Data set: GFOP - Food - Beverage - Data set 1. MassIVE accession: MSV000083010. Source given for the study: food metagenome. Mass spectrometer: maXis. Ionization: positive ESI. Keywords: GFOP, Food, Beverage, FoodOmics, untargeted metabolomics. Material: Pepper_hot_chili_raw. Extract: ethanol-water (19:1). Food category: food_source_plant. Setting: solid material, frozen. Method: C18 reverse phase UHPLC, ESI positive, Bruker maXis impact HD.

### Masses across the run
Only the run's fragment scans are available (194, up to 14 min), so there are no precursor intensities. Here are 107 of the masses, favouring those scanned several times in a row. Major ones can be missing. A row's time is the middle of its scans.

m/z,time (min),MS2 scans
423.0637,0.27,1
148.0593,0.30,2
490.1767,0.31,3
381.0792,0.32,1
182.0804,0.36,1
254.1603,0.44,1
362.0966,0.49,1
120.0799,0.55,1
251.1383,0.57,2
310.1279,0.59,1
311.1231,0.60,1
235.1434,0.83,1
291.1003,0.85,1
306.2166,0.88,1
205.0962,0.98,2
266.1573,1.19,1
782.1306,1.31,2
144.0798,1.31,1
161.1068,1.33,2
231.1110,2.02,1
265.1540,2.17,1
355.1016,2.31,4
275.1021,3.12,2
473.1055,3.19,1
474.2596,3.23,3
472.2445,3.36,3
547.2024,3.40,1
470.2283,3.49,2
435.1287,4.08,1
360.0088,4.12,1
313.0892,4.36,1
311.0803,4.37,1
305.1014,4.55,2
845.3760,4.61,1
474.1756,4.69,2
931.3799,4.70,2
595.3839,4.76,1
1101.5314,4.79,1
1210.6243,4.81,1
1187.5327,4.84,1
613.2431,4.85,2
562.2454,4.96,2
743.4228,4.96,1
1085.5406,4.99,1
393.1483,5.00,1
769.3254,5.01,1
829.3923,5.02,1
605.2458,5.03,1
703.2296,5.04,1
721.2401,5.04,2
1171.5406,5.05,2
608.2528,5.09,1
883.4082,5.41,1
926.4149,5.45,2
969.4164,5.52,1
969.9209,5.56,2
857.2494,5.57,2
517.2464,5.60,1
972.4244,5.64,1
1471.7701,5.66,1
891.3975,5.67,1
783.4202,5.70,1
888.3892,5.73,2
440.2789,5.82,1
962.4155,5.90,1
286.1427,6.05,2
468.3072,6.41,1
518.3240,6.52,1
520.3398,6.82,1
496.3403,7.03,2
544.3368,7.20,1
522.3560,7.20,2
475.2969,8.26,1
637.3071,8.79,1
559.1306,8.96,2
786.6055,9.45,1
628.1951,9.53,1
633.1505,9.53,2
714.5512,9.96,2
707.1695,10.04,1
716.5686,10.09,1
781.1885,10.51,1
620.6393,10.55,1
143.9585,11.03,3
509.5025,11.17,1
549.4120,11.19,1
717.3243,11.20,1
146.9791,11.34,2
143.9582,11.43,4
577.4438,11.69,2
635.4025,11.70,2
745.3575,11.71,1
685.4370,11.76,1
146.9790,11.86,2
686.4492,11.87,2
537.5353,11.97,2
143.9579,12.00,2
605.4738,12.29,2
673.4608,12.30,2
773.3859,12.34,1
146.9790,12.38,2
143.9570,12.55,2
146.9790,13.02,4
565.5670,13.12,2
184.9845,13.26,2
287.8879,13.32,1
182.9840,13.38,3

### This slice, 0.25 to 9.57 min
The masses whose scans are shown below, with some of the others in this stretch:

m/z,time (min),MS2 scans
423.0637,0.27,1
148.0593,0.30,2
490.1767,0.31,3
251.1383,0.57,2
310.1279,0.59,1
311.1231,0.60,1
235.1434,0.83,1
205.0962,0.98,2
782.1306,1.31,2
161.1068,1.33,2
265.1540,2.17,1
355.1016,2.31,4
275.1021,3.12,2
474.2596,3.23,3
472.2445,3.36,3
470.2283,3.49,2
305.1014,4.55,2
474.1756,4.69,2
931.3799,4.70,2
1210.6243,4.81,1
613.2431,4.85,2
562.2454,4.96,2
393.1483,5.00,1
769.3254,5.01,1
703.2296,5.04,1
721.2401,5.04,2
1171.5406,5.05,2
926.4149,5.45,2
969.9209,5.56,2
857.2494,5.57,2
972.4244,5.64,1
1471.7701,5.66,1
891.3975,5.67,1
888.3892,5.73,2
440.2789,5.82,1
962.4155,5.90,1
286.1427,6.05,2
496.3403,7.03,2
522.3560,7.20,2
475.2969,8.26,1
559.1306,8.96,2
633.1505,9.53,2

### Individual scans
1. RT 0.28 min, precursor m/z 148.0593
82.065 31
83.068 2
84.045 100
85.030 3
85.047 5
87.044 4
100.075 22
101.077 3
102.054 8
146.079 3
The ion is C5H10NO4+. (p = 1.00). Class: Carboxylic acids and derivatives.
Fragment ions:
- 84.045 C4H6NO+ loss of CH2O2 + H2O
- 87.044 C4H7O2+ loss of CH3NO2
- 102.054 C4H8NO2+ loss of CH2O2

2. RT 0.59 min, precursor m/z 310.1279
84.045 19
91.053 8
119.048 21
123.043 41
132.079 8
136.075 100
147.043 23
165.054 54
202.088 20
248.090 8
Ion C15H20NO6+, likely [M+H]+ of C15H19NO6; structure open. (p = 0.96). Class: Carboxylic acids and derivatives.
Fragment ions:
- 84.045 C4H6NO+
- 91.053 C7H7+
- 119.048 C8H7O+ loss of C7H13NO5
- 123.043 C7H7O2+ loss of C8H13NO4
- 132.079 C9H10N+ loss of C6H10O6
- 136.075 C8H10NO+ loss of C7H10O5
- 147.043 C9H7O2+ loss of C6H13NO4
- 165.054 C9H9O3+ loss of C6H11NO3
- 248.090 C13H14NO4+ loss of C2H6O2
Structure candidates for C15H19NO6 [M+H]+, most likely first:
- 7% CC(CCC(=O)NC(Cc1ccc(O)cc1)C(=O)O)C(=O)O (in silico)
- 7% O=C(O)CCCCC(=O)NC(Cc1ccc(O)cc1)C(=O)O (in silico)
- 86% something else

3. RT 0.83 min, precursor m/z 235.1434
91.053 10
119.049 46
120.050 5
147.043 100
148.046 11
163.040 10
Formula C13H18N2O2, ion [M+H]+. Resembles Coumaroyl putrescin (C(=O)(C=Cc1ccc(O)cc1)NCCCCN) but not peak for peak; possibly an isomer. Class: Phenylpropanoids and polyketides > Cinnamic acids and derivatives.
Fragment ions:
- 91.053 C7H7+ loss of C6H12N2O2
- 119.049 C8H7O+ loss of C5H12N2O
- 147.043 C9H7O2+ loss of C4H12N2

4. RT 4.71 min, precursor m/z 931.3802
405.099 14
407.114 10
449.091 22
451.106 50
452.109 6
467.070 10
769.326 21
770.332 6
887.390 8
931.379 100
Best ion formula, uncertain: C41H64NaO22+. (p = 0.69).
Fragment ions:
- 887.390 C40H64NaO20+ loss of CO2
- 931.379 C41H64NaO22+ (precursor)

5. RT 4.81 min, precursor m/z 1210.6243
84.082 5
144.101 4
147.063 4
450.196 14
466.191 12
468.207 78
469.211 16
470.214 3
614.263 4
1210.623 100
Best ion formula, uncertain: C57H96NO26+. (p = 0.54).
Fragment ions:
- 84.082 C5H10N+
- 144.101 C7H14NO2+
- 147.063 C6H11O4+
- 450.196 C19H32NO11+
- 466.191 C19H32NO12+
- 468.207 C19H34NO12+
- 1210.623 C57H96NO26+ (precursor)

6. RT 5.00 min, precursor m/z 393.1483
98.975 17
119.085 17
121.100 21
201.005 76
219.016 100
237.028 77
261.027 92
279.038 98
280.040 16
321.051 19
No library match. Formula: undetermined.

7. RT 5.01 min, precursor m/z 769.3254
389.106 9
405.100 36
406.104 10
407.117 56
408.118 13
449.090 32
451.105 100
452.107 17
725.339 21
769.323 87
Ion C35H54NaO17+, likely [M+Na]+ of C35H54O17; structure open. (p = 0.83).
Fragment ions:
- 725.339 C34H54NaO15+ loss of CO2
- 769.323 C35H54NaO17+ (precursor)

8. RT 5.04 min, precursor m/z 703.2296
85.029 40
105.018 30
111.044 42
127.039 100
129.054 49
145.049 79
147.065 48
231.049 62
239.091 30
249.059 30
Best ion formula, uncertain: C27H43O21+. (p = 0.74). Class: Organooxygen compounds.
Fragment ions:
- 85.029 C4H5O2+
- 105.018 C3H5O4+
- 111.044 C6H7O2+
- 127.039 C6H7O3+
- 129.054 C6H9O3+
- 145.049 C6H9O4+
- 147.065 C6H11O4+
- 231.049 C9H11O7+
- 239.091 C12H15O5+
- 249.059 C9H13O8+

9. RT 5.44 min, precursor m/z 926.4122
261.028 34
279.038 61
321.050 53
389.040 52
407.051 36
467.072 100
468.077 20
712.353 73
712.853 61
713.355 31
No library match. Formula: undetermined.

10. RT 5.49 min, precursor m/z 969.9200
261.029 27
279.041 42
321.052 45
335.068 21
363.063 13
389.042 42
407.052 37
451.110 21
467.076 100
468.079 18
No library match. Formula: undetermined.

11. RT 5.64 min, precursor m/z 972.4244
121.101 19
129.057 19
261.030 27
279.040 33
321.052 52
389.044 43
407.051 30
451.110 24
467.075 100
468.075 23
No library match. Formula: undetermined.

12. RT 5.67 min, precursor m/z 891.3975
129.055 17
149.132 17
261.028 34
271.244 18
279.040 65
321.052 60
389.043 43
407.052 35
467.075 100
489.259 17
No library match. Formula: undetermined. By mass alone: 149.132 C11H17+.

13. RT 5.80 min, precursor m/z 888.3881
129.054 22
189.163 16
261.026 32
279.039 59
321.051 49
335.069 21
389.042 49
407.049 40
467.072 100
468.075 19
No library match. Formula: undetermined.

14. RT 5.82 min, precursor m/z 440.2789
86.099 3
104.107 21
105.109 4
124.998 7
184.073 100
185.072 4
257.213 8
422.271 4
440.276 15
Tentative: LPC 12:0 (C20H42NO7P, [M+H]+). (lysophosphatidylcholine).
Fragment ions:
- 104.107 C5H14NO+
- 124.998 C2H6O4P+
- 440.276 C20H43NO7P+ (precursor)

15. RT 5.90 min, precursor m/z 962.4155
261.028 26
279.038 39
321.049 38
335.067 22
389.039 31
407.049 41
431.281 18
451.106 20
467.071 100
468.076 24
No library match. Formula: undetermined.

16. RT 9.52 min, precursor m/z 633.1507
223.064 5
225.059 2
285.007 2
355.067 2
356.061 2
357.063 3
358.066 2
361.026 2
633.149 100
Reads as siloxane background ion. (p = 0.95)

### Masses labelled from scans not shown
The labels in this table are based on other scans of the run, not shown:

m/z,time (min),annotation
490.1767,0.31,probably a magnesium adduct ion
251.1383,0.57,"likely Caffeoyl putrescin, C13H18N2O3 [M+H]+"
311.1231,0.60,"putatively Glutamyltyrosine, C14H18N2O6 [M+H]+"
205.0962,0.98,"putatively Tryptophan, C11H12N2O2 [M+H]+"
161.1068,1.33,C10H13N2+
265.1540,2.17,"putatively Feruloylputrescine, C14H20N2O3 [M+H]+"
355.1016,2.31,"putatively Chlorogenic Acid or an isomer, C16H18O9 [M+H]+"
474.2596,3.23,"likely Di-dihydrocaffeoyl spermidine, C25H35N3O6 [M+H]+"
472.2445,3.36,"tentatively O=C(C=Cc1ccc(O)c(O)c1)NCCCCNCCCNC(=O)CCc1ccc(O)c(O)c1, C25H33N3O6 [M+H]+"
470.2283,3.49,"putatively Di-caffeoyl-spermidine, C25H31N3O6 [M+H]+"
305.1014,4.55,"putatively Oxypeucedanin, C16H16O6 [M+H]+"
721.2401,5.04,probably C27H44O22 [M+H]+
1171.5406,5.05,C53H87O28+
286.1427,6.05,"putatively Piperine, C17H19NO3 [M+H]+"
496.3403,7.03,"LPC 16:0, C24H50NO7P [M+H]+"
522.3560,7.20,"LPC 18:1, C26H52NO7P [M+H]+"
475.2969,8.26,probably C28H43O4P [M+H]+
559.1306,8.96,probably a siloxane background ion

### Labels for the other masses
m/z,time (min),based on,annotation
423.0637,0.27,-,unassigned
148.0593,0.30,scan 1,C5H10NO4+
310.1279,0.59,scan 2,probably C15H19NO6 [M+H]+
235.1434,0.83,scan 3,"tentatively Coumaroyl putrescin or an isomer, C13H18N2O2 [M+H]+"
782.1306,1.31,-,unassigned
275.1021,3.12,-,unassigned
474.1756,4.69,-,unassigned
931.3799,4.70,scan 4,tentatively C41H64NaO22+
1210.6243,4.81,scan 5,tentatively C57H96NO26+
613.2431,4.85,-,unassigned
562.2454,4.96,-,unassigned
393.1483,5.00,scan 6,unassigned
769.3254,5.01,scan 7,probably C35H54O17 [M+Na]+
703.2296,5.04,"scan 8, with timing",probably [M+H-H2O]+ of the molecule that gives 721.2401 (C27H44O22)
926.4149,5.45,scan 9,unassigned
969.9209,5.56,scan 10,unassigned
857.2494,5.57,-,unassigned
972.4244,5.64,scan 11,unassigned
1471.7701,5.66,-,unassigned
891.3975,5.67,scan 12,unassigned
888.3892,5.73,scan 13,unassigned
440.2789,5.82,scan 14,"tentatively LPC 12:0 or an isomer, C20H42NO7P [M+H]+, often an added standard"
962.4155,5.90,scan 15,unassigned
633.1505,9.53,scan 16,probably a siloxane background ion

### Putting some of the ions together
- At 5.04 min, 2 masses probably come from one molecule, C27H44O22: 721.2401 [M+H]+ and 703.2296 [M+H-H2O]+.